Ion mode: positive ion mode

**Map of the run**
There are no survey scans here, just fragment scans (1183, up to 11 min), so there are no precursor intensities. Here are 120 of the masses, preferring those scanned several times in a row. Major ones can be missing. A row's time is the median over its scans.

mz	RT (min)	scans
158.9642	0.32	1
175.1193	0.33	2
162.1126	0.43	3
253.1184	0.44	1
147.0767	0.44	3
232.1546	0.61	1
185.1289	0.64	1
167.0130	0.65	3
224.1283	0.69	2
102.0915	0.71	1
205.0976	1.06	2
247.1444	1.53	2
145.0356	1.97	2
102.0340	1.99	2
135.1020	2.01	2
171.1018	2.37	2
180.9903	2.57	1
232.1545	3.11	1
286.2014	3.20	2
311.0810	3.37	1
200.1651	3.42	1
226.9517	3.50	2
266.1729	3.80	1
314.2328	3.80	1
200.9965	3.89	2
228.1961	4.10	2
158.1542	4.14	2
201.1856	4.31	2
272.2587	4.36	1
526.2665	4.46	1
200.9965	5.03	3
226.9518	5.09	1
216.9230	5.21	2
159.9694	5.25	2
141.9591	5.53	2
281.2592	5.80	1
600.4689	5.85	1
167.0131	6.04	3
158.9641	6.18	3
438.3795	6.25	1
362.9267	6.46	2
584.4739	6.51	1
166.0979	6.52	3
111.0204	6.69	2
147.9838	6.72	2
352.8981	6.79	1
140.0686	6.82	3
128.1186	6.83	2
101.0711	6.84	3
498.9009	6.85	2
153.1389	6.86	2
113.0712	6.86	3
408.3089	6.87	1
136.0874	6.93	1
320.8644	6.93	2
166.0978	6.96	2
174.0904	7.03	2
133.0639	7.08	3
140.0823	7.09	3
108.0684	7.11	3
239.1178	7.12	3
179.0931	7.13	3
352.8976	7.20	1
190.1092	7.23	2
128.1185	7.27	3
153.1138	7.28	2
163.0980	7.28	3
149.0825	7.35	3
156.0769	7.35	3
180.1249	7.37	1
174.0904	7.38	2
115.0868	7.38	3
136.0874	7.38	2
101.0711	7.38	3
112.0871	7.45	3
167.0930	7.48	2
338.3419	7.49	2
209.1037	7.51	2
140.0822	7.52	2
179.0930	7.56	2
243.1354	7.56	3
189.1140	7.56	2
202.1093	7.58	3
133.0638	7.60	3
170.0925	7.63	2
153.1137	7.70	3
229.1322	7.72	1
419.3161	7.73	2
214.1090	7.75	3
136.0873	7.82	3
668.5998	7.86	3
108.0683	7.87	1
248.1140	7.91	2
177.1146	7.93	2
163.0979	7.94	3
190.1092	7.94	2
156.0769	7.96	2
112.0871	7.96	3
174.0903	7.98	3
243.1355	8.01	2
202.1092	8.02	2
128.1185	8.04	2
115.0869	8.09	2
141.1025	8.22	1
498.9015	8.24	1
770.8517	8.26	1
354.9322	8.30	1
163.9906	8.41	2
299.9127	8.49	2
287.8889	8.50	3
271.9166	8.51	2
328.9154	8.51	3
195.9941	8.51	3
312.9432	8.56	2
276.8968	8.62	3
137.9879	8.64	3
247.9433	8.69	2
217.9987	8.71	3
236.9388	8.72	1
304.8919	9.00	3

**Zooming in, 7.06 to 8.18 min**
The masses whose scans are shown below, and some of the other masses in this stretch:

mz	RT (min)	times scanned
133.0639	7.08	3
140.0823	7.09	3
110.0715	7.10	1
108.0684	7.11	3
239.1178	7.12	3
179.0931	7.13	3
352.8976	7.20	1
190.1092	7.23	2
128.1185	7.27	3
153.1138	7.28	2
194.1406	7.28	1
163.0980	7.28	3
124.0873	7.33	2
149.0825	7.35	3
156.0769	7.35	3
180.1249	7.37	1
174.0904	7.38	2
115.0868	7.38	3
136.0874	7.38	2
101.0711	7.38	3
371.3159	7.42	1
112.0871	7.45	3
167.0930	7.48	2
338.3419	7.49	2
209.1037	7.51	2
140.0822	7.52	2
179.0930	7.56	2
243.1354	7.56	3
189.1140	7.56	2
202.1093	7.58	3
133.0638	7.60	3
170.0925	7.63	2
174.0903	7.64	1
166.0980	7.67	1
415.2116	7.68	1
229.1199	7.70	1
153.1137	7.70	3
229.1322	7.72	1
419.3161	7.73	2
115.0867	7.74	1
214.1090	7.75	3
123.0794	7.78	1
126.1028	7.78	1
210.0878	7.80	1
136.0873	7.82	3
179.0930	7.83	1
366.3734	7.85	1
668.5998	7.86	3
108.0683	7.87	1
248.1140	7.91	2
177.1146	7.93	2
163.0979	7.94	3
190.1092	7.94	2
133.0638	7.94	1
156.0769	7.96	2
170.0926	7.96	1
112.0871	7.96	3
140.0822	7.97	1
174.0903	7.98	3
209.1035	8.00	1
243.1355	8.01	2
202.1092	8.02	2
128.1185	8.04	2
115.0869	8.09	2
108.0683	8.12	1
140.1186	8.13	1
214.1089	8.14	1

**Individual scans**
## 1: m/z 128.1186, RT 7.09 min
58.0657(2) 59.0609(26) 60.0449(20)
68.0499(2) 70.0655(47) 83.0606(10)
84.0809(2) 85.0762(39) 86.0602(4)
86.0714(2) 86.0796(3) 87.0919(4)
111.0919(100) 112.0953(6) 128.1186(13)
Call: The ion is C6H14N3+. Confidence 1.00.
Peaks: 128.1186: precursor; 111.0919: C6H11N2+ (loss of NH3); 87.0919: C4H11N2+ (loss of C2H3N); 85.0762: C4H9N2+ (loss of C2H5N); 83.0606: C4H7N2+ (loss of C2H7N); 70.0655: C4H8N+ (loss of C2H6N2); 59.0609: C2H7N2+ (loss of C4H7N)
Structure candidates for C6H13N3 [M+H]+, most likely first: 2-(2-methyl-4,5-dihydroimidazol-1-yl)ethanamine, CC1=NCCN1CCN: 0.10; not listed: 0.90

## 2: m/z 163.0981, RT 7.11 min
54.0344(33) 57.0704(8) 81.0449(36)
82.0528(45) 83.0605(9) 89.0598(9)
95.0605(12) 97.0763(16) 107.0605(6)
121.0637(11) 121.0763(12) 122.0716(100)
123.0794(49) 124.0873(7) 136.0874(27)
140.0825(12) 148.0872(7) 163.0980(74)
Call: The ion is C8H11N4+. Confidence 1.00.
Peaks: 163.0980: precursor; 136.0874: C7H10N3+ (loss of HCN); 124.0873: C6H10N3+ (loss of C2HN); 123.0794: C6H9N3+•; 122.0716: C6H8N3+ (loss of C2H3N); 121.0763: C7H9N2+ (loss of CH2N2); 121.0637: C6H7N3+•; 107.0605: C6H7N2+ (loss of C2H4N2); 97.0763: C5H9N2+ (loss of C3H2N2); 95.0605: C5H7N2+ (loss of C3H4N2); 83.0605: C4H7N2+ (loss of C4H4N2); 81.0449: C4H5N2+ (loss of C4H6N2); 57.0704: C4H9+; 54.0344: C3H4N+

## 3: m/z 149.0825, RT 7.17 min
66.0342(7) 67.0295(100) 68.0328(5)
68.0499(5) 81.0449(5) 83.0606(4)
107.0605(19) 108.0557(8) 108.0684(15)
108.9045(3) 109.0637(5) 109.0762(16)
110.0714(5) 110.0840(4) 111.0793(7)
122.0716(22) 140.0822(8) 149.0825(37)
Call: The ion is C7H9N4+. Confidence 1.00.
Peaks: 149.0825: precursor; 122.0716: C6H8N3+ (loss of HCN); 110.0714: C5H8N3+ (loss of C2HN); 109.0762: C6H9N2+ (loss of CN2); 108.0684: C6H8N2+•; 108.0557: C5H6N3+ (loss of C2H3N); 107.0605: C6H7N2+ (loss of CH2N2); 81.0449: C4H5N2+ (loss of C3H4N2); 68.0499: C4H6N+ (loss of C3H3N3); 67.0295: C3H3N2+ (loss of C4H6N2); 66.0342: C4H4N+ (loss of C3H5N3)

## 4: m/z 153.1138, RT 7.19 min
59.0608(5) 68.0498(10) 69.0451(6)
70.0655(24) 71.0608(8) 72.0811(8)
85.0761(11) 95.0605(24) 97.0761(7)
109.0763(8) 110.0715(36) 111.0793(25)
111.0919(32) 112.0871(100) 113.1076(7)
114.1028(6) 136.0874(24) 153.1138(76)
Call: The ion is C7H13N4+. Confidence 1.00.
Peaks: 153.1138: precursor; 136.0874: C7H10N3+ (loss of NH3); 114.1028: C5H12N3+ (loss of C2HN); 113.1076: C6H13N2+ (loss of CN2); 112.0871: C5H10N3+ (loss of C2H3N); 111.0919: C6H11N2+ (loss of CH2N2); 110.0715: C5H8N3+ (loss of C2H5N); 109.0763: C6H9N2+ (loss of CH4N2); 97.0761: C5H9N2+ (loss of C2H4N2); 95.0605: C5H7N2+ (loss of C2H6N2); 85.0761: C4H9N2+ (loss of C3H4N2); 72.0811: C4H10N+ (loss of C3H3N3); 71.0608: C3H7N2+ (loss of C4H6N2); 70.0655: C4H8N+ (loss of C3H5N3); 69.0451: C3H5N2+ (loss of C4H8N2); 68.0498: C4H6N+ (loss of C3H7N3); 59.0608: C2H7N2+ (loss of C5H6N2)

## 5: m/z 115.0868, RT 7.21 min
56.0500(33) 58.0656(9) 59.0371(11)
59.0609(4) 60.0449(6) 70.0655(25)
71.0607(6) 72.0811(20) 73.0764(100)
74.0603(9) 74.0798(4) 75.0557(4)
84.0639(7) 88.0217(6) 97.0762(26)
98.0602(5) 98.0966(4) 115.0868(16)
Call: C5H11N2O+; most likely C5H10N2O as [M+H]+. No structure assigned. Confidence 0.98.
Peaks: 115.0868: precursor; 98.0602: C5H8NO+ (loss of NH3); 97.0762: C5H9N2+ (loss of H2O); 75.0557: C2H7N2O+ (loss of C3H4); 74.0603: C3H8NO+ (loss of C2H3N); 73.0764: C3H9N2+ (loss of C2H2O); 72.0811: C4H10N+ (loss of HNCO); 71.0607: C3H7N2+ (loss of C2H4O); 70.0655: C4H8N+ (loss of CH3NO); 60.0449: C2H6NO+ (loss of C3H5N); 58.0656: C3H8N+ (loss of C2H3NO); 56.0500: C3H6N+ (loss of C2H5NO)
Structure candidates for C5H10N2O [M+H]+, most likely first: N'-prop-1-en-2-ylacetohydrazide, C=C(C)NNC(C)=O: 0.08; N'-[(E)-prop-1-enyl]acetohydrazide, CC=CNNC(C)=O: 0.06; not listed: 0.86

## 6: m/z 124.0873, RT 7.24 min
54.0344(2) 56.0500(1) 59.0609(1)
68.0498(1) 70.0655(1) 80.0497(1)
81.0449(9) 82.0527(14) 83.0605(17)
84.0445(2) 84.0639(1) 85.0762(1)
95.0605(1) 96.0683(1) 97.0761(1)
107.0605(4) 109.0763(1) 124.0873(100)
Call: The ion is C6H10N3+. Confidence 1.00.
Peaks: 124.0873: precursor; 107.0605: C6H7N2+ (loss of NH3); 97.0761: C5H9N2+ (loss of HCN); 95.0605: C5H7N2+ (loss of CH3N); 85.0762: C4H9N2+ (loss of C2HN); 83.0605: C4H7N2+ (loss of C2H3N); 81.0449: C4H5N2+ (loss of C2H5N); 68.0498: C4H6N+ (loss of C2H4N2); 59.0609: C2H7N2+ (loss of C4H3N); 56.0500: C3H6N+ (loss of C3H4N2); 54.0344: C3H4N+ (loss of C3H6N2)

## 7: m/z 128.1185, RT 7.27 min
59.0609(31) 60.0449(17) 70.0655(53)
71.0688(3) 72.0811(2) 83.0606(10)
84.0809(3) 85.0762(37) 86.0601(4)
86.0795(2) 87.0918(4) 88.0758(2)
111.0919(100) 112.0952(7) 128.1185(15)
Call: The ion is C6H14N3+. Confidence 1.00.
Peaks: 128.1185: precursor; 111.0919: C6H11N2+ (loss of NH3); 85.0762: C4H9N2+ (loss of C2H5N); 83.0606: C4H7N2+ (loss of C2H7N); 70.0655: C4H8N+ (loss of C2H6N2); 59.0609: C2H7N2+ (loss of C4H7N)
Structure candidates for C6H13N3 [M+H]+, most likely first: 2-(2-methyl-4,5-dihydroimidazol-1-yl)ethanamine, CC1=NCCN1CCN: 0.10; not listed: 0.90

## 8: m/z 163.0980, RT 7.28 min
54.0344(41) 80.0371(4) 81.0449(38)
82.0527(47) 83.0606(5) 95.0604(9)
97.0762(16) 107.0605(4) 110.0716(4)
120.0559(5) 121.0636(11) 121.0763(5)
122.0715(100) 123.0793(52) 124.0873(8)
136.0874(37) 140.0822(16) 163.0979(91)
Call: The ion is C8H11N4+. Confidence 1.00.
Peaks: 163.0979: precursor; 136.0874: C7H10N3+ (loss of HCN); 124.0873: C6H10N3+ (loss of C2HN); 123.0793: C6H9N3+•; 122.0715: C6H8N3+ (loss of C2H3N); 121.0763: C7H9N2+ (loss of CH2N2); 121.0636: C6H7N3+•; 120.0559: C6H6N3+ (loss of C2H5N); 97.0762: C5H9N2+ (loss of C3H2N2); 95.0604: C5H7N2+ (loss of C3H4N2); 83.0606: C4H7N2+ (loss of C4H4N2); 81.0449: C4H5N2+ (loss of C4H6N2); 54.0344: C3H4N+

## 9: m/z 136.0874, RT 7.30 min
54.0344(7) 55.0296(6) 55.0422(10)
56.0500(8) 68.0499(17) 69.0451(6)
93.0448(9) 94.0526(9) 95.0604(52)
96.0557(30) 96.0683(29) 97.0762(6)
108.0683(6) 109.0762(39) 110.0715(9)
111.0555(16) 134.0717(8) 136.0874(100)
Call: The ion is C7H10N3+. Confidence 0.94.
Peaks: 136.0874: precursor; 110.0715: C5H8N3+ (loss of C2H2); 109.0762: C6H9N2+ (loss of HCN); 108.0683: C6H8N2+•; 97.0762: C5H9N2+ (loss of C2HN); 96.0557: C4H6N3+ (loss of C3H4); 95.0604: C5H7N2+ (loss of C2H3N); 94.0526: C5H6N2+•; 93.0448: C5H5N2+ (loss of C2H5N); 69.0451: C3H5N2+ (loss of C4H5N); 68.0499: C4H6N+ (loss of C3H4N2); 56.0500: C3H6N+ (loss of C4H4N2); 55.0296: C2H3N2+ (loss of C5H7N); 54.0344: C3H4N+ (loss of C4H6N2)

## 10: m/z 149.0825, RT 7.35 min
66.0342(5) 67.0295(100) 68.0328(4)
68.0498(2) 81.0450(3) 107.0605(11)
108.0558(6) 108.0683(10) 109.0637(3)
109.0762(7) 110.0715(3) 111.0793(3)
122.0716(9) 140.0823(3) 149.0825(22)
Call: The ion is C7H9N4+. Confidence 1.00.
Peaks: 149.0825: precursor; 122.0716: C6H8N3+ (loss of HCN); 109.0762: C6H9N2+ (loss of CN2); 108.0558: C5H6N3+ (loss of C2H3N); 107.0605: C6H7N2+ (loss of CH2N2); 67.0295: C3H3N2+ (loss of C4H6N2); 66.0342: C4H4N+ (loss of C3H5N3)

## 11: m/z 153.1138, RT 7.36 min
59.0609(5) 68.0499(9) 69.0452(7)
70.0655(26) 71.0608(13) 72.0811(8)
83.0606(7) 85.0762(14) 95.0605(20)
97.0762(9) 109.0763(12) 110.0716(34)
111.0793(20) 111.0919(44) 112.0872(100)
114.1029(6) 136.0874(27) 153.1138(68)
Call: The ion is C7H13N4+. Confidence 1.00.
Peaks: 153.1138: precursor; 136.0874: C7H10N3+ (loss of NH3); 114.1029: C5H12N3+ (loss of C2HN); 112.0872: C5H10N3+ (loss of C2H3N); 111.0919: C6H11N2+ (loss of CH2N2); 110.0716: C5H8N3+ (loss of C2H5N); 109.0763: C6H9N2+ (loss of CH4N2); 97.0762: C5H9N2+ (loss of C2H4N2); 95.0605: C5H7N2+ (loss of C2H6N2); 85.0762: C4H9N2+ (loss of C3H4N2); 83.0606: C4H7N2+ (loss of C3H6N2); 72.0811: C4H10N+ (loss of C3H3N3); 71.0608: C3H7N2+ (loss of C4H6N2); 70.0655: C4H8N+ (loss of C3H5N3); 69.0452: C3H5N2+ (loss of C4H8N2); 68.0499: C4H6N+ (loss of C3H7N3); 59.0609: C2H7N2+ (loss of C5H6N2)

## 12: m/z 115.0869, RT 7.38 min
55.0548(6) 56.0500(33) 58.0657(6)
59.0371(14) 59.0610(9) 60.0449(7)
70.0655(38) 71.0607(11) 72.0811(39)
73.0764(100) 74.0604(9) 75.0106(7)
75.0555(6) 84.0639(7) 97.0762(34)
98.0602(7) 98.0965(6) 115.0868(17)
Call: C5H11N2O+; most likely C5H10N2O as [M+H]+. No structure assigned. Confidence 0.90.
Peaks: 115.0868: precursor; 98.0602: C5H8NO+ (loss of NH3); 97.0762: C5H9N2+ (loss of H2O); 75.0555: C2H7N2O+ (loss of C3H4); 74.0604: C3H8NO+ (loss of C2H3N); 73.0764: C3H9N2+ (loss of C2H2O); 72.0811: C4H10N+ (loss of HNCO); 71.0607: C3H7N2+ (loss of C2H4O); 70.0655: C4H8N+ (loss of CH3NO); 60.0449: C2H6NO+ (loss of C3H5N); 59.0610: C2H7N2+ (loss of C3H4O); 58.0657: C3H8N+ (loss of C2H3NO); 56.0500: C3H6N+ (loss of C2H5NO); 55.0548: C4H7+ (loss of CH4N2O)

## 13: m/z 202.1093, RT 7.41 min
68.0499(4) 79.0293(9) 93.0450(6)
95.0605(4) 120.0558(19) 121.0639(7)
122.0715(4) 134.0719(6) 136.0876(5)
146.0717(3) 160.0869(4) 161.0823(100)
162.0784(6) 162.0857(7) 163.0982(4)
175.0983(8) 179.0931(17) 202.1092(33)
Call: The ion is C10H12N5+. Confidence 0.99.
Peaks: 202.1092: precursor; 175.0983: C9H11N4+ (loss of HCN); 162.0784: C7H8N5+ (loss of C3H4); 161.0823: C8H9N4+ (loss of C2H3N); 136.0876: C7H10N3+ (loss of C3H2N2); 134.0719: C7H8N3+ (loss of C3H4N2); 122.0715: C6H8N3+ (loss of C4H4N2); 120.0558: C6H6N3+ (loss of C4H6N2); 93.0450: C5H5N2+; 79.0293: C4H3N2+; 68.0499: C4H6N+

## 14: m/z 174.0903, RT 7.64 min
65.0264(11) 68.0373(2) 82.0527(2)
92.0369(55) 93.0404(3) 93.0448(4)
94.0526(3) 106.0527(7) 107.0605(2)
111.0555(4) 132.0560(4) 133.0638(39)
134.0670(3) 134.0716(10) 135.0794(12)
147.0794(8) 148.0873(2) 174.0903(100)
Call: Neutral losses: HCN to 147.0794. Low-mass fragments fit 134.0716 C7H8N3+, 132.0560 C7H6N3+.

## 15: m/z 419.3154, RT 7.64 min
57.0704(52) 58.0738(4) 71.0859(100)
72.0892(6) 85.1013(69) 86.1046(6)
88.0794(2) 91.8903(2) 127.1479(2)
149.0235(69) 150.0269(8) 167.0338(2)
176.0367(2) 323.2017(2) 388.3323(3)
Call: Tentative formulas, best first: C26H43O4+, score 0.83. If right, neutral C26H42O4, [M+H]+. If C26H43O4+: fragment formulas: 149.0235 C8H5O3+, 85.1013 C6H13+, 71.0859 C5H11+, 57.0704 C4H9+. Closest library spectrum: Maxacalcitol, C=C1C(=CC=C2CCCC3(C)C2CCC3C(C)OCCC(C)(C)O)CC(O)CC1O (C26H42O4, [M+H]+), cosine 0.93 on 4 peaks; too weak to name it. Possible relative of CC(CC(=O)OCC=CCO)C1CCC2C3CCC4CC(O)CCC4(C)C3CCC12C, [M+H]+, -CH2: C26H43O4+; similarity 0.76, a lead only.

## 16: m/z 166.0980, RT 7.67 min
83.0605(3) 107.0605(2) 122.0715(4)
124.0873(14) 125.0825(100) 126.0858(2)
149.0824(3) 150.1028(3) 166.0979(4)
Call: Ion formula probably C8H12N3O+. The call may need more than this one scan.

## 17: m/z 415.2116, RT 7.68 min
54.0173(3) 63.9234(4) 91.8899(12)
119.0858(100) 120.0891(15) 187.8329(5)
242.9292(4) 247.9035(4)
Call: Ion formula probably C24H31O6+. Confidence 0.62.
Peaks: 119.0858: C9H11+
Structure candidates for C24H32O7 [M+H-H2O]+, most likely first: Schizandrin, COc1cc2c(c(OC)c1OC)-c1c(cc(OC)c(OC)c1OC)CC(C)(O)C(C)C2: 0.25; not listed: 0.75

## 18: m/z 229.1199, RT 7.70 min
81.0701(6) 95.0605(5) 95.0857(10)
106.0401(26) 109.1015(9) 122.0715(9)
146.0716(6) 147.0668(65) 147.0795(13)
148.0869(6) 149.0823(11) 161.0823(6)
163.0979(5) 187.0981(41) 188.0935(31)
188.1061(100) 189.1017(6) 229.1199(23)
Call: Ion formula probably C11H13N6+. The call may need more than this one scan. Confidence 0.68.
Peaks: 229.1199: precursor; 188.1061: C10H12N4+•; 188.0935: C9H10N5+ (loss of C2H3N); 187.0981: C10H11N4+ (loss of CH2N2); 163.0979: C8H11N4+ (loss of C3H2N2); 161.0823: C8H9N4+ (loss of C3H4N2); 149.0823: C7H9N4+ (loss of C4H4N2); 148.0869: C8H10N3+ (loss of C3H3N3); 147.0795: C8H9N3+•; 147.0668: C7H7N4+ (loss of C4H6N2); 146.0716: C8H8N3+ (loss of C3H5N3); 122.0715: C6H8N3+; 106.0401: C5H4N3+; 95.0857: C7H11+; 95.0605: C5H7N2+; 81.0701: C6H9+

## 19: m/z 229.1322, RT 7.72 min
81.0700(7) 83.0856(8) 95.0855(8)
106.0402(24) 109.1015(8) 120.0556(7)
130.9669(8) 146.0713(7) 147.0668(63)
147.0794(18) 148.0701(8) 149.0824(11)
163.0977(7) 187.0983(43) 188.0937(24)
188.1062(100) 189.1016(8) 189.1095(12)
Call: Low-mass fragments fit 109.1015 C8H13+, 95.0855 C7H11+, 83.0856 C6H11+, 81.0700 C6H9+.

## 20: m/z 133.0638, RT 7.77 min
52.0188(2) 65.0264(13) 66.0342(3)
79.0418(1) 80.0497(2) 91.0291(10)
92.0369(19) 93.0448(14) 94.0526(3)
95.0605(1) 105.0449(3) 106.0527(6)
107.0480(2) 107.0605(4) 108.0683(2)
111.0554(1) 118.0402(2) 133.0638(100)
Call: Neutral losses: HCN to 106.0527. Low-mass fragments fit 118.0402 C6H4N3+, 105.0449 C6H5N2+, 93.0448 C5H5N2+, 91.0291 C5H3N2+, 66.0342 C4H4N+.

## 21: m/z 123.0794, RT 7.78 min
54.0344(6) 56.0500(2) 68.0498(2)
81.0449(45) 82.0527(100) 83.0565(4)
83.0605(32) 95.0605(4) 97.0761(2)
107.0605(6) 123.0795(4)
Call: Low-mass fragments fit 107.0605 C6H7N2+, 83.0605 C4H7N2+, 81.0449 C4H5N2+, 54.0344 C3H4N+.

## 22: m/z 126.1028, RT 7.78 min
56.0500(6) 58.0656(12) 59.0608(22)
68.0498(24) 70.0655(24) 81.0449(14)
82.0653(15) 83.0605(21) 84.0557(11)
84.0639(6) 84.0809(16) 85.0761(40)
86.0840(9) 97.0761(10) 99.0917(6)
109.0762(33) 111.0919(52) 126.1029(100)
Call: The ion is C6H12N3+. Confidence 1.00.
Peaks: 126.1029: precursor; 109.0762: C6H9N2+ (loss of NH3); 99.0917: C5H11N2+ (loss of HCN); 97.0761: C5H9N2+ (loss of CH3N); 85.0761: C4H9N2+ (loss of C2H3N); 84.0809: C5H10N+ (loss of CH2N2); 84.0557: C3H6N3+ (loss of C3H6); 83.0605: C4H7N2+ (loss of C2H5N); 82.0653: C5H8N+ (loss of CH4N2); 81.0449: C4H5N2+ (loss of C2H7N); 70.0655: C4H8N+ (loss of C2H4N2); 68.0498: C4H6N+ (loss of C2H6N2); 59.0608: C2H7N2+ (loss of C4H5N); 58.0656: C3H8N+ (loss of C3H4N2); 56.0500: C3H6N+ (loss of C3H6N2)

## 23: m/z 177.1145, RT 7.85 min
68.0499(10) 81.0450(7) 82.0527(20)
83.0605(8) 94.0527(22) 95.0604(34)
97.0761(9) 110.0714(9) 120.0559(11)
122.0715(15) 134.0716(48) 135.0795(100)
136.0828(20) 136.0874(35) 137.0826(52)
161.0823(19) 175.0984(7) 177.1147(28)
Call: Ion formula probably C9H13N4+. This scan alone may not settle the call. Confidence 0.71.
Peaks: 177.1147: precursor; 161.0823: C8H9N4+ (loss of CH4); 137.0826: C6H9N4+ (loss of C3H4); 136.0874: C7H10N3+ (loss of C2H3N); 135.0795: C7H9N3+•; 134.0716: C7H8N3+ (loss of C2H5N); 122.0715: C6H8N3+ (loss of C3H5N); 120.0559: C6H6N3+ (loss of C3H7N); 110.0714: C5H8N3+ (loss of C4H5N); 97.0761: C5H9N2+ (loss of C4H4N2); 95.0604: C5H7N2+ (loss of C4H6N2); 94.0527: C5H6N2+•; 83.0605: C4H7N2+ (loss of C5H6N2); 81.0450: C4H5N2+ (loss of C5H8N2); 68.0499: C4H6N+

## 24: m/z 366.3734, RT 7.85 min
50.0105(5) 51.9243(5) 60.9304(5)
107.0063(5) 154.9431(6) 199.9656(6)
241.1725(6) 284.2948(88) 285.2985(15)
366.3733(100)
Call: The ion is C24H48NO+. This scan alone may not settle the call. Confidence 0.96.
Peaks: 366.3733: precursor; 284.2948: C18H38NO+ (loss of C6H10)
Structure candidates for C24H47NO [M+H]+, most likely first: N-cyclohexyloctadecanamide, CCCCCCCCCCCCCCCCCC(=O)NC1CCCCC1: 0.22; N-cyclohexyl-7-ethyl-2-pentylundecanamide, CCCCCC(CCCCC(CC)CCCC)C(=O)NC1CCCCC1: 0.05; not listed: 0.73

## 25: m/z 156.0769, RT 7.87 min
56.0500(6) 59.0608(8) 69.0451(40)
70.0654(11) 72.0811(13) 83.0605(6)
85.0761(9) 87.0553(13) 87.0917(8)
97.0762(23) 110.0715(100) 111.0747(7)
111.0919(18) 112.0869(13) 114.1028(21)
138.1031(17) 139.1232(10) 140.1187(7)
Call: [M+H]+ of C6H9N3O2; best candidate, uncertain: histidine, NC(Cc1c[nH]cn1)C(=O)O. Confidence 0.63.
Peaks: 112.0869: C5H10N3+ (loss of CO2); 110.0715: C5H8N3+ (loss of CH2O2); 97.0762: C5H9N2+ (loss of CHNO2); 87.0553: C3H7N2O+ (loss of C3H3NO); 85.0761: C4H9N2+ (loss of C2HNO2); 83.0605: C4H7N2+ (loss of C2H3NO2); 72.0811: C4H10N+ (loss of C2N2O2); 70.0654: C4H8N+ (loss of C2H2N2O2); 69.0451: C3H5N2+ (loss of C3H5NO2); 59.0608: C2H7N2+ (loss of C4H3NO2); 56.0500: C3H6N+
Structure candidates for C6H9N3O2 [M+H]+, most likely first: histidine, NC(Cc1c[nH]cn1)C(=O)O: 0.63; not listed: 0.37

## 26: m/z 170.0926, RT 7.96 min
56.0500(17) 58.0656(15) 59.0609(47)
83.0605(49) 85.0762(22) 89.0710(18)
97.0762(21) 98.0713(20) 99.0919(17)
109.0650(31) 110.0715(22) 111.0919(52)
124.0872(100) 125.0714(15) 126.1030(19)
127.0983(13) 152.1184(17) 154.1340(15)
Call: C7H12N3O2+; most likely C7H11N3O2 as [M+H]+. No structure assigned. Confidence 0.79.
Peaks: 126.1030: C6H12N3+ (loss of CO2); 125.0714: C6H9N2O+ (loss of CH3NO); 124.0872: C6H10N3+ (loss of CH2O2); 111.0919: C6H11N2+ (loss of CHNO2); 110.0715: C5H8N3+ (loss of C2H4O2); 99.0919: C5H11N2+ (loss of C2HNO2); 98.0713: C4H8N3+ (loss of C3H4O2); 97.0762: C5H9N2+ (loss of C2H3NO2); 89.0710: C3H9N2O+ (loss of C4H3NO); 85.0762: C4H9N2+ (loss of C3H3NO2); 83.0605: C4H7N2+ (loss of C3H5NO2); 59.0609: C2H7N2+; 58.0656: C3H8N+; 56.0500: C3H6N+
Structure candidates, most likely first: 1-Methyl-L-histidine, Cn1cnc(CC(N)C(=O)O)c1 as [M+H]+: 0.06; 3-methylhistidine, C[n+]1c[nH]cc1CC(N)C(=O)O as [M+H]+: 0.06; 2-(1H-imidazol-5-ylmethylamino)propanoic acid, CC(NCc1cnc[nH]1)C(=O)O as [M+H]+: 0.04; not listed: 0.84

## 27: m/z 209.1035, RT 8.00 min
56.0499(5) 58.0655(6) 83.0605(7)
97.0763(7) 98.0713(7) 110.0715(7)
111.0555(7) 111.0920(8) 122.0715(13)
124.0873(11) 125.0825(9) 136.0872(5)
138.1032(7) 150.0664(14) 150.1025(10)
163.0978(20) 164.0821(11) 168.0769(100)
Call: Ion formula probably C9H13N4O2+. Confidence 0.88.
Peaks: 168.0769: C7H10N3O2+ (loss of C2H3N); 164.0821: C8H10N3O+ (loss of CH3NO); 163.0978: C8H11N4+ (loss of CH2O2); 150.1025: C8H12N3+ (loss of CHNO2); 150.0664: C7H8N3O+ (loss of C2H5NO); 138.1032: C7H12N3+ (loss of C2HNO2); 136.0872: C7H10N3+ (loss of C2H3NO2); 125.0825: C5H9N4+ (loss of C4H4O2); 124.0873: C6H10N3+ (loss of C3H3NO2); 122.0715: C6H8N3+ (loss of C3H5NO2); 111.0920: C6H11N2+ (loss of C3H2N2O2); 111.0555: C5H7N2O+ (loss of C4H6N2O); 110.0715: C5H8N3+ (loss of C4H5NO2); 98.0713: C4H8N3+; 97.0763: C5H9N2+; 83.0605: C4H7N2+; 58.0655: C3H8N+; 56.0499: C3H6N+

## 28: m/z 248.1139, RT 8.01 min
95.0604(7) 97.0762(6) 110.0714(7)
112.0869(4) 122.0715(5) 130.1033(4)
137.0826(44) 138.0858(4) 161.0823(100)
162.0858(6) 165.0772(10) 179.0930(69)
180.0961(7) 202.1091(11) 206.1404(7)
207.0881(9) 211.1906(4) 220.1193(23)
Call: Ion formula probably C11H14N5O2+. Confidence 0.61.
Peaks: 220.1193: C10H14N5O+ (loss of CO); 207.0881: C9H11N4O2+ (loss of C2H3N); 202.1091: C10H12N5+ (loss of CH2O2); 179.0930: C8H11N4O+ (loss of C3H3NO); 165.0772: C7H9N4O+ (loss of C4H5NO); 161.0823: C8H9N4+ (loss of C3H5NO2); 137.0826: C6H9N4+; 122.0715: C6H8N3+; 112.0869: C5H10N3+; 110.0714: C5H8N3+; 97.0762: C5H9N2+; 95.0604: C5H7N2+

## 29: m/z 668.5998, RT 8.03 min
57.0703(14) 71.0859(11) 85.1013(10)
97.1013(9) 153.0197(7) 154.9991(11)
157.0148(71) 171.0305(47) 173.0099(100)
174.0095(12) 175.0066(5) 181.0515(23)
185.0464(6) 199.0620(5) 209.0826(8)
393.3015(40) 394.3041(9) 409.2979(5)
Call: Low-mass fragments fit 97.1013 C7H13+, 85.1013 C6H13+, 71.0859 C5H11+, 57.0703 C4H9+.

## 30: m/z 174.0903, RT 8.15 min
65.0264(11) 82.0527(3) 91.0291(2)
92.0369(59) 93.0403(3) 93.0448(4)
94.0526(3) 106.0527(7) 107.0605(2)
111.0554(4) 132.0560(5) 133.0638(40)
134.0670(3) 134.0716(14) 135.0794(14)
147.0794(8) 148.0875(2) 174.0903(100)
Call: Neutral losses: HCN to 147.0794. Low-mass fragments fit 134.0716 C7H8N3+, 132.0560 C7H6N3+.

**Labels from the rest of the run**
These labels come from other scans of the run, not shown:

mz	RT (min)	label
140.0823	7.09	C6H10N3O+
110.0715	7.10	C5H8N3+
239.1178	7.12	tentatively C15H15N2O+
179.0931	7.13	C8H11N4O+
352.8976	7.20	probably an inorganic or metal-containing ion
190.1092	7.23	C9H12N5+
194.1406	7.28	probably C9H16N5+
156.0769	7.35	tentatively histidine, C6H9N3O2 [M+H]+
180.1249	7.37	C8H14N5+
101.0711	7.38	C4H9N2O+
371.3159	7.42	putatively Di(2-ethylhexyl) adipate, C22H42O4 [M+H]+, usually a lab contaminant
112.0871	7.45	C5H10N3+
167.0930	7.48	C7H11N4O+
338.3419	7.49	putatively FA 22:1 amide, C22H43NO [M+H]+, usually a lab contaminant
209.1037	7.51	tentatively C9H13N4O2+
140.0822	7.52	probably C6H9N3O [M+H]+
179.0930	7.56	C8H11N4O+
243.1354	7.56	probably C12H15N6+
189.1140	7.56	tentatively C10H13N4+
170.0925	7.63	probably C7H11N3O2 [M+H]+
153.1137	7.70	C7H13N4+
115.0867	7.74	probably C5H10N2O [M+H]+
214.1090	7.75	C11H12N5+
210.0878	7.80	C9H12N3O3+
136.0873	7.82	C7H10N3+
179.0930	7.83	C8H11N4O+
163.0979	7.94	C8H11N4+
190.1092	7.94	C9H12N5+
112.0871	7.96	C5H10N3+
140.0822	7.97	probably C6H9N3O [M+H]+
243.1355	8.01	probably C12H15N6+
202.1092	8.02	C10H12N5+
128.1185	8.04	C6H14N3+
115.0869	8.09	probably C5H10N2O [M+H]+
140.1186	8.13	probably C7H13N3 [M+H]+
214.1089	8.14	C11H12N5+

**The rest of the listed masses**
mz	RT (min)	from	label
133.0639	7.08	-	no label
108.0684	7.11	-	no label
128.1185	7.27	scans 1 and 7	C6H14N3+
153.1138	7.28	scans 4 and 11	C7H13N4+
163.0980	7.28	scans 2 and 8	C8H11N4+
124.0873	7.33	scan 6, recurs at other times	C6H10N3+ (perhaps background, or a peak's tail)
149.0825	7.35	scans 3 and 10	C7H9N4+
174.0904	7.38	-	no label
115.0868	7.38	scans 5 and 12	probably C5H10N2O [M+H]+
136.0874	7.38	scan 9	C7H10N3+
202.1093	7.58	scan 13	C10H12N5+
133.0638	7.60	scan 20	no label
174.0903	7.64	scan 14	no label
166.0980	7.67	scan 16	tentatively C8H12N3O+
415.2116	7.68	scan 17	tentatively C24H31O6+
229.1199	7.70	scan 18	tentatively C11H13N6+
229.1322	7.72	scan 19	no label
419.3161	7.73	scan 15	no label
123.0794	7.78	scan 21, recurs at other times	no label (perhaps background, or a peak's tail)
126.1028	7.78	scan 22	C6H12N3+
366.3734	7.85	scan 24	probably C24H48NO+
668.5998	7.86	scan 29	no label
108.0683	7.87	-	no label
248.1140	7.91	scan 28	tentatively C11H14N5O2+
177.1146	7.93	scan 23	tentatively C9H13N4+
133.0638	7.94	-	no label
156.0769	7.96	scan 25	tentatively histidine, C6H9N3O2 [M+H]+
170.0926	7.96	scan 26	probably C7H11N3O2 [M+H]+
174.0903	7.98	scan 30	no label
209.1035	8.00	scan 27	tentatively C9H13N4O2+
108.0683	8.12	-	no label